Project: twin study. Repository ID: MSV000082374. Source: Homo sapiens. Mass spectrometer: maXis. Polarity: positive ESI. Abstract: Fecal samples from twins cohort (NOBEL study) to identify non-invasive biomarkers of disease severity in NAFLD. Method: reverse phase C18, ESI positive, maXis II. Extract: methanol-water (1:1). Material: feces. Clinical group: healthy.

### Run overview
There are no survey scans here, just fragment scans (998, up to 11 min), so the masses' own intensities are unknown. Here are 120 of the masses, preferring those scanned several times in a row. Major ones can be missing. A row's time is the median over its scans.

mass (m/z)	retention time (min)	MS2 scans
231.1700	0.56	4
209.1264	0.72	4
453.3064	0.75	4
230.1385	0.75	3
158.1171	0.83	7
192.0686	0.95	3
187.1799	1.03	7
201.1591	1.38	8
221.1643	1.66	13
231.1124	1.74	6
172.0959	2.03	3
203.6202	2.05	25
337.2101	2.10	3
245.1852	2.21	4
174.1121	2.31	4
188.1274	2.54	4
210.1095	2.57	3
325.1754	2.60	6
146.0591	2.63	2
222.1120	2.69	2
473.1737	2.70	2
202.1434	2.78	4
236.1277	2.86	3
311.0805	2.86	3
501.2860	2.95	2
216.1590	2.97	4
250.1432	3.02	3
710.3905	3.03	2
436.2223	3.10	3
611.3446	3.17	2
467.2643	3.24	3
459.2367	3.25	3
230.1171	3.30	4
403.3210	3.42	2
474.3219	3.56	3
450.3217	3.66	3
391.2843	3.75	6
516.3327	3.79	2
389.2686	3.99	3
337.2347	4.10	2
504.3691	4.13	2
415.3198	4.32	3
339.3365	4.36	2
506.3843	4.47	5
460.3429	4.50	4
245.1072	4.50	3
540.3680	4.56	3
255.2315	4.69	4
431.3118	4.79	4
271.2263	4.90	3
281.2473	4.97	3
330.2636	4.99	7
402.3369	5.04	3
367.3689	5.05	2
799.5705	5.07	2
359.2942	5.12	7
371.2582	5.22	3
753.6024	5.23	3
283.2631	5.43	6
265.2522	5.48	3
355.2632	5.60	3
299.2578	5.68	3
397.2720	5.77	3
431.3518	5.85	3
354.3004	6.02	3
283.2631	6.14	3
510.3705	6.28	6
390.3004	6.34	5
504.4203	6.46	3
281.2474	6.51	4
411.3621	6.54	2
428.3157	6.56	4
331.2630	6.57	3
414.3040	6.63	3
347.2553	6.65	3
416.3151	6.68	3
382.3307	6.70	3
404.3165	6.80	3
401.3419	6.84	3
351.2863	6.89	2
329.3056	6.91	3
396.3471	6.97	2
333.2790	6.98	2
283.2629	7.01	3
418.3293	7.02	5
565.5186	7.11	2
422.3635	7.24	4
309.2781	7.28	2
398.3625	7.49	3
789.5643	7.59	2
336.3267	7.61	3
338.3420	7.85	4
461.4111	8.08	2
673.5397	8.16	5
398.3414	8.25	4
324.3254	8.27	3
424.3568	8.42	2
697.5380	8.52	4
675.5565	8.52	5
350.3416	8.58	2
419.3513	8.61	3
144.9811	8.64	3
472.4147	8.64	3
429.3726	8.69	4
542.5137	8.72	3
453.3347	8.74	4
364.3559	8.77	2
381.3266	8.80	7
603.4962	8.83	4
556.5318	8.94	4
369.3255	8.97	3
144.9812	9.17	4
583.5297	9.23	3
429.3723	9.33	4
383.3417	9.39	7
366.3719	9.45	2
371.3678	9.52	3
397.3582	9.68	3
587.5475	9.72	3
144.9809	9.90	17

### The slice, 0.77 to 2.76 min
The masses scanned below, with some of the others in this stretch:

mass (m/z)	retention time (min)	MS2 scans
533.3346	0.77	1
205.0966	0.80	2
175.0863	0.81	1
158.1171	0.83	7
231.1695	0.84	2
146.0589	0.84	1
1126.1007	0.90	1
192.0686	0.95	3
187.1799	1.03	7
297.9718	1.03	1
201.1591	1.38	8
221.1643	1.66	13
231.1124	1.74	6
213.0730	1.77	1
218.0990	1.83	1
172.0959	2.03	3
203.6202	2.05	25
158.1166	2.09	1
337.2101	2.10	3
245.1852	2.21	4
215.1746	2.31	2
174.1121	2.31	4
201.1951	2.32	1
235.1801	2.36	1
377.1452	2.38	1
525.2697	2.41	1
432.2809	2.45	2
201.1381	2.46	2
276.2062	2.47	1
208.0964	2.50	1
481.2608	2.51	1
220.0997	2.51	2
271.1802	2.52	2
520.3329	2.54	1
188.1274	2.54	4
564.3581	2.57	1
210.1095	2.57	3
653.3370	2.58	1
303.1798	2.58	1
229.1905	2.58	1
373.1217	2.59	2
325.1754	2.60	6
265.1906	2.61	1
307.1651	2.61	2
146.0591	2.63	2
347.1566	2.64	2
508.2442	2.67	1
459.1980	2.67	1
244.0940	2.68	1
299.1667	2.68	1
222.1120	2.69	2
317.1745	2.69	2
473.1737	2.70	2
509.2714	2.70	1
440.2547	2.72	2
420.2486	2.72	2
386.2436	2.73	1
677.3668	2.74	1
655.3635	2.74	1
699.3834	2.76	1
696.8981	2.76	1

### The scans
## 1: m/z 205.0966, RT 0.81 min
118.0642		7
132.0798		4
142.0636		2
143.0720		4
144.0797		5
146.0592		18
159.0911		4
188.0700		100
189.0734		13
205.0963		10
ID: Neutral formula C11H12N2O2 ([M+H]+); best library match Tryptophan, SMILES NC(Cc1c[nH]c2ccccc12)C(=O)O. Ambiguous: O=C(O)CNCc1c[nH]c2ccccc12 fits too.

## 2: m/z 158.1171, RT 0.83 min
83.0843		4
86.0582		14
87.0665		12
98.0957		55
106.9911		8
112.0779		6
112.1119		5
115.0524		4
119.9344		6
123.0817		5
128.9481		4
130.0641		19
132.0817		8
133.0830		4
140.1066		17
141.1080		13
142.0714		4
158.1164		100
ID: The ion is C8H16NO2+.

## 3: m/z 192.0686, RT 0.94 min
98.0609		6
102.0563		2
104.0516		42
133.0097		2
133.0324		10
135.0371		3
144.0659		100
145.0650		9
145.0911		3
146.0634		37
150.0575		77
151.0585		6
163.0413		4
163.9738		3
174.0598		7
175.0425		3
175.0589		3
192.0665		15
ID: [M+H]+ of N-acetyl-dl-methionine (C7H13NO3S); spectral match. CSCCC(NC(C)=O)C(=O)O

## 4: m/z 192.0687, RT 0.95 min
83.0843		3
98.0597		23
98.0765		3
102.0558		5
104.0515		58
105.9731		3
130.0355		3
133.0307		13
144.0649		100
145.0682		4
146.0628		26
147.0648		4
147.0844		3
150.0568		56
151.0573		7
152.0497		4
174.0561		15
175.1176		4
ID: N-acetyl-dl-methionine, C7H13NO3S, [M+H]+, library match (level 2). SMILES CSCCC(NC(C)=O)C(=O)O The spectrum does not separate it from CCCC(=O)NC(CS)C(=O)O.

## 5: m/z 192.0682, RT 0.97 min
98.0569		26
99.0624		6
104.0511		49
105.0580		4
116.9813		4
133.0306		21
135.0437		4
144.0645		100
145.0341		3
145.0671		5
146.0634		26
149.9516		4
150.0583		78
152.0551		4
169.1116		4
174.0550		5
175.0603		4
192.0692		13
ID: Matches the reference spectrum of N-acetyl-dl-methionine. Formula C7H13NO3S, ion [M+H]+, structure CSCCC(NC(C)=O)C(=O)O. Could also be CCCC(=O)NC(CS)C(=O)O.

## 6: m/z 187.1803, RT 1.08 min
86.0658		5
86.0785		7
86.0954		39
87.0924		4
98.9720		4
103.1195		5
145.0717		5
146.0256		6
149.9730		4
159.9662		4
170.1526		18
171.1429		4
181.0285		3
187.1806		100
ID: Ion C10H23N2O+, likely [M+H]+ of C10H22N2O; structure open.
Chance of each structure for C10H22N2O [M+H]+:
  0.11 C5:0 Cadaverine, CCCCC(=O)NCCCCCN (in silico)
  0.89 none of these

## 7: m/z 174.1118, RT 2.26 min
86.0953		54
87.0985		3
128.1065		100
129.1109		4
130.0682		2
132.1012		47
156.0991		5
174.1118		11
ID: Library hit: N-acetyl-l-leucine; C8H15NO3; [M+H]+; CC(=O)NC(CC(C)C)C(=O)O. The isomer N-Acetyl-D-allo-isoleucine (CCC(C)C(NC(C)=O)C(=O)O) fits about as well.

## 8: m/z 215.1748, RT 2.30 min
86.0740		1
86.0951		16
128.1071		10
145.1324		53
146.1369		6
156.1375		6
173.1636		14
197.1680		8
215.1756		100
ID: Ion C11H23N2O2+, likely [M+H]+ of C11H22N2O2; structure open.
Chance of each structure for C11H22N2O2 [M+H]+:
  0.20 CCCC(=O)NCCCCCNC(C)=O (in silico)
  0.80 none of these

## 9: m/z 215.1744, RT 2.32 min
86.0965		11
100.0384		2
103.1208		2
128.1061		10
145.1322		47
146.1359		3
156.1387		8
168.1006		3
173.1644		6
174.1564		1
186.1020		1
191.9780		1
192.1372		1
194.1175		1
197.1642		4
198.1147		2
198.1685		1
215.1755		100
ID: Ion C11H23N2O2+, likely [M+H]+ of C11H22N2O2; structure open. Class: Carboxylic acids and derivatives.
Chance of each structure for C11H22N2O2 [M+H]+:
  0.20 CCCC(=O)NCCCCCNC(C)=O (in silico)
  0.80 none of these

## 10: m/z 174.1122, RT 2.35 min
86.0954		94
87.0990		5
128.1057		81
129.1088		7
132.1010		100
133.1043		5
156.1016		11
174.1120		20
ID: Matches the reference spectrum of N-acetyl-l-leucine. Formula C8H15NO3, ion [M+H]+, structure CC(=O)NC(CC(C)C)C(=O)O. A positional isomer or stereoisomer could give the same spectrum.

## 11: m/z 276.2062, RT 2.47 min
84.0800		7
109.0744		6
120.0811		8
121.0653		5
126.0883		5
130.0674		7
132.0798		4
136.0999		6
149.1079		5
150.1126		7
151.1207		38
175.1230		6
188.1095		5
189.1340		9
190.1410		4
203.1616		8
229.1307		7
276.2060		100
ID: Small ions: 132.0798 C9H10N+, 120.0811 C8H10N+, 84.0800 C5H10N+. Often a marker: 120.0811 (phenylalanine immonium), 84.0800 (lysine or pipecolate immonium); isomers are possible.

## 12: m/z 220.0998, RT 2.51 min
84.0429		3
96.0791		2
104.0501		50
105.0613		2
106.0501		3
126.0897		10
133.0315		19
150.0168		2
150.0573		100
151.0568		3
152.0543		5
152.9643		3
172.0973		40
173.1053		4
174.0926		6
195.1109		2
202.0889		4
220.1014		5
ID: Putatively Met-C4:0 (C9H17NO3S, [M+H]+): CCCC(=O)NC(CCSC)C(=O)O

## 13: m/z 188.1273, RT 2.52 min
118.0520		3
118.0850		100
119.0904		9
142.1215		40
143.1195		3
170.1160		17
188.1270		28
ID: Ion C9H18NO3+, likely [M+H]+ of C9H17NO3; structure open.

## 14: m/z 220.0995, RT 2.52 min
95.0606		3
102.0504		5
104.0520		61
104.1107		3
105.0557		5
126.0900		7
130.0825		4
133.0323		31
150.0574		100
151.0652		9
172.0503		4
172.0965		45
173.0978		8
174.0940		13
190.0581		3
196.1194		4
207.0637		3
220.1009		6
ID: Neutral formula C9H17NO3S ([M+H]+); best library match Met-C4:0, SMILES OC(=O)C(CCSC)NC(=O)CCC.

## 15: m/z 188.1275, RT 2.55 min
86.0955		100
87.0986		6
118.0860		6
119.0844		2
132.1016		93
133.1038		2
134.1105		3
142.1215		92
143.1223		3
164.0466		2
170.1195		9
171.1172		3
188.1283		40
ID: Ion C9H18NO3+, likely [M+H]+ of C9H17NO3; structure open.
Chance of each structure for C9H17NO3 [M+H]+:
  0.21 4-methyl-2-(propanoylamino)pentanoic acid, CCC(=O)NC(CC(C)C)C(=O)O
  0.79 none of these

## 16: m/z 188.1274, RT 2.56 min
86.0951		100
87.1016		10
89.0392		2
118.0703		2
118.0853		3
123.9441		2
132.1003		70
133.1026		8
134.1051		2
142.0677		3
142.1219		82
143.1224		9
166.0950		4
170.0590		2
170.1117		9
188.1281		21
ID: Ion C9H18NO3+, likely [M+H]+ of C9H17NO3; structure open.
Chance of each structure for C9H17NO3 [M+H]+:
  0.21 4-methyl-2-(propanoylamino)pentanoic acid, CCC(=O)NC(CC(C)C)C(=O)O
  0.79 none of these

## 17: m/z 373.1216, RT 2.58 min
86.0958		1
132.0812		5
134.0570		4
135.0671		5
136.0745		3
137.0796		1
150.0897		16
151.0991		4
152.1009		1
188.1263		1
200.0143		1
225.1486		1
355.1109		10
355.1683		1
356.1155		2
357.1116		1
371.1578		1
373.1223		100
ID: [M+H]+ of C19H20N2O4S, probably Hydroxypioglitazone, CC(O)c1ccc(CCOc2ccc(CC3SC(=O)NC3=O)cc2)nc1. Class: Phenol ethers.
Chance of each structure for C19H20N2O4S [M+H]+:
  0.81 Hydroxypioglitazone, CC(O)c1ccc(CCOc2ccc(CC3SC(=O)NC3=O)cc2)nc1
  0.06 CCc1ccc(C(O)COc2ccc(CC3SC(=O)NC3=O)cc2)nc1
  0.13 none of these

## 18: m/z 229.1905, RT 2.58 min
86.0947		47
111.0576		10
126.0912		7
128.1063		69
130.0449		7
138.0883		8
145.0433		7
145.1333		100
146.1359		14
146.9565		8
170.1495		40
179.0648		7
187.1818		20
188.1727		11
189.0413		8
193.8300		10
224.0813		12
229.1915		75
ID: Ion C12H25N2O2+, likely [M+H]+ of C12H24N2O2; structure open. This spectrum alone may not be enough to confirm it.
Chance of each structure for C12H24N2O2 [M+H]+:
  0.11 CCCCC(=O)NCCCCCNC(C)=O (in silico)
  0.05 CC(=O)NCCCCCNC(=O)CC(C)C (in silico)
  0.84 none of these

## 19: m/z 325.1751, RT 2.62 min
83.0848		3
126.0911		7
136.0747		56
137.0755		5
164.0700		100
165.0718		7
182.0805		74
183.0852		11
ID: Ion formula probably C16H25N2O5+. A better scan would help confirm this.

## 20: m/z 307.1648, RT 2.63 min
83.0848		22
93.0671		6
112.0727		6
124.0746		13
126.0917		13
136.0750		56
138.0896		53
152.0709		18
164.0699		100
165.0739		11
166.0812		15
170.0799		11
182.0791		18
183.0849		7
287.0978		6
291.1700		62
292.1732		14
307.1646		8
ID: The ion is C16H23N2O4+.

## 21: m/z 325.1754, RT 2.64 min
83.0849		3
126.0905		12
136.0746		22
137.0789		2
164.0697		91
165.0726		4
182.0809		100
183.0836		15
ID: Ion formula probably C16H25N2O5+. A better scan would help confirm this.

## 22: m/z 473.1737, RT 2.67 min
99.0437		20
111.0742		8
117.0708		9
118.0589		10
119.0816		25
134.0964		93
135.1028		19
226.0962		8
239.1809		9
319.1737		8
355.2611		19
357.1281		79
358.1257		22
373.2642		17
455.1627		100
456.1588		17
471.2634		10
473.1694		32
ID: Losses from the precursor: H2O to 455.1627. Small ions: 134.0964 C9H12N+.

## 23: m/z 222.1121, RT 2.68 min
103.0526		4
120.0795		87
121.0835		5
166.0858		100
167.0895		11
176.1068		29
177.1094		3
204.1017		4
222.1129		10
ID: The ion is C12H16NO3+. Class: Carboxylic acids and derivatives.

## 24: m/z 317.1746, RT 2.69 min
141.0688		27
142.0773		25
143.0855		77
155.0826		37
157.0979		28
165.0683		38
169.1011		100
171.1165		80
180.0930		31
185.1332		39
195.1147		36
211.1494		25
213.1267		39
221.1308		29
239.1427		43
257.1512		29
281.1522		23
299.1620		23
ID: The ion is C19H25O4+.

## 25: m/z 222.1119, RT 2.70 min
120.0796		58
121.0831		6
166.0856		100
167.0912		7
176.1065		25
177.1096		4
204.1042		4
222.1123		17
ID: Level 2: C12H15NO3 | [M+H]+ | CCC(=O)NC(Cc1ccccc1)C(=O)O

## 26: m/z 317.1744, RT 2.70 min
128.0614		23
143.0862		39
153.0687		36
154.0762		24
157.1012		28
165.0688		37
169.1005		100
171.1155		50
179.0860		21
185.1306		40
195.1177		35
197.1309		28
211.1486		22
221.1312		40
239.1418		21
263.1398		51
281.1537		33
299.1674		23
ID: The ion is C19H25O4+.

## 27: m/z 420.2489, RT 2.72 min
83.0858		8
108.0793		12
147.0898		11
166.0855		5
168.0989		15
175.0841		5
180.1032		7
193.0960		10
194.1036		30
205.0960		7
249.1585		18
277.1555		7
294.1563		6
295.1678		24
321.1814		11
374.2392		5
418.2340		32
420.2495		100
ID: Ion formula probably C22H34N3O5+. A better scan would help confirm this.

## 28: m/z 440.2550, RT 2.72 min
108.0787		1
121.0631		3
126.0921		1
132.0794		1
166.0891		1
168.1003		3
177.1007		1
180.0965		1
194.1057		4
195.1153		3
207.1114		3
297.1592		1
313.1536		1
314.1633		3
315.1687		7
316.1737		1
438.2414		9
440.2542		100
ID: Small ions: 132.0794 C9H10N+.

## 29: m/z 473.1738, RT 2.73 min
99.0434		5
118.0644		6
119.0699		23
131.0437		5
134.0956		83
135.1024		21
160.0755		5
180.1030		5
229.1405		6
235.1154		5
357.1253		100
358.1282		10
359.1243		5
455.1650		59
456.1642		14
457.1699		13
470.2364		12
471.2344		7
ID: Ion formula probably C24H29N2O6S+.

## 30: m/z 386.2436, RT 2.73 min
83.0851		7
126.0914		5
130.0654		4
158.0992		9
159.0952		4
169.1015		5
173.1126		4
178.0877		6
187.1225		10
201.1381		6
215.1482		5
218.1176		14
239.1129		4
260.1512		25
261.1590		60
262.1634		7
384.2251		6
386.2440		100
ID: Ion formula probably C22H32N3O3+.

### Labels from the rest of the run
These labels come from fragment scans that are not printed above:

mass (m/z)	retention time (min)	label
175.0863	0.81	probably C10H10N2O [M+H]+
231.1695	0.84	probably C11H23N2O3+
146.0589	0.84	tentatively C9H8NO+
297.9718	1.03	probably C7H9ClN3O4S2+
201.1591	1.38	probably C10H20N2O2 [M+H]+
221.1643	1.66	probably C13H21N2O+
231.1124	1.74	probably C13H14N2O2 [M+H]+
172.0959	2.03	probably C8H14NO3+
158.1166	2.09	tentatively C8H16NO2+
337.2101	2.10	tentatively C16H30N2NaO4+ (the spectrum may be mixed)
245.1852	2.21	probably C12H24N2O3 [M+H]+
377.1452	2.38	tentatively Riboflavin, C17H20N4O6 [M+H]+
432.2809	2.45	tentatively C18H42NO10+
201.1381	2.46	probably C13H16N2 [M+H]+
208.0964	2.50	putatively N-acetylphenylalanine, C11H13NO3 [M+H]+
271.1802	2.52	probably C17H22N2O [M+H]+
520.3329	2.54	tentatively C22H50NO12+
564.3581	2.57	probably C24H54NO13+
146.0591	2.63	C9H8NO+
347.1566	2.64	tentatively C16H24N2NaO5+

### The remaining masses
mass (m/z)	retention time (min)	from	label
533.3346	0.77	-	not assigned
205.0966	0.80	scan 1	putatively Tryptophan or an isomer, C11H12N2O2 [M+H]+
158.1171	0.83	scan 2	C8H16NO2+
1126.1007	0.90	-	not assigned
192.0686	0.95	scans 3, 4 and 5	putatively N-acetyl-dl-methionine, C7H13NO3S [M+H]+
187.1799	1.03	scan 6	probably C10H22N2O [M+H]+
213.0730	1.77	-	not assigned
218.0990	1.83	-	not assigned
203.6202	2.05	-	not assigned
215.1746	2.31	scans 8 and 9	probably C11H22N2O2 [M+H]+
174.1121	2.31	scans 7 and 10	putatively N-acetyl-l-leucine or an isomer, C8H15NO3 [M+H]+
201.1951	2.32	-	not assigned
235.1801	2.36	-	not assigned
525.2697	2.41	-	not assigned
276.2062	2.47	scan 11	not assigned
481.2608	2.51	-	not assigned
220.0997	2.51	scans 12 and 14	putatively Met-C4:0, C9H17NO3S [M+H]+
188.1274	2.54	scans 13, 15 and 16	probably C9H17NO3 [M+H]+
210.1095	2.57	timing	probably [M+Na]+ of the molecule that gives 188.1274 (C9H17NO3)
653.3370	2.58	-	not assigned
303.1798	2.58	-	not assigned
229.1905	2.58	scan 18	probably C12H24N2O2 [M+H]+
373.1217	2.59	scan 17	likely Hydroxypioglitazone, C19H20N2O4S [M+H]+
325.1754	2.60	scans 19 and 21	tentatively C16H25N2O5+
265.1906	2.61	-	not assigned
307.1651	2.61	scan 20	C16H23N2O4+
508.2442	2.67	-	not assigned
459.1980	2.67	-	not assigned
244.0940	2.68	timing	probably [M+Na]+ of the molecule that gives 222.1120 (putatively CCC(=O)NC(Cc1ccccc1)C(=O)O)
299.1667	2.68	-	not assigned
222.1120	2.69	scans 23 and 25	putatively CCC(=O)NC(Cc1ccccc1)C(=O)O, C12H15NO3 [M+H]+
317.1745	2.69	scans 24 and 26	C19H25O4+
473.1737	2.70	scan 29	tentatively C24H29N2O6S+
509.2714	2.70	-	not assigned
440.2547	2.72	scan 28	not assigned
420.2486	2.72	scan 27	tentatively C22H34N3O5+
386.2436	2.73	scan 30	tentatively C22H32N3O3+
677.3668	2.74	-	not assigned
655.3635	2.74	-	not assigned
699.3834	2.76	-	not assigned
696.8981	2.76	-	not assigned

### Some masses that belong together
- At 2.54 min, 2 masses probably come from one molecule, C9H17NO3: 188.1274 [M+H]+ and 210.1095 [M+Na]+.
- At 2.69 min, 2 masses probably come from one molecule, putatively CCC(=O)NC(Cc1ccccc1)C(=O)O (C12H15NO3): 222.1120 [M+H]+ and 244.0940 [M+Na]+.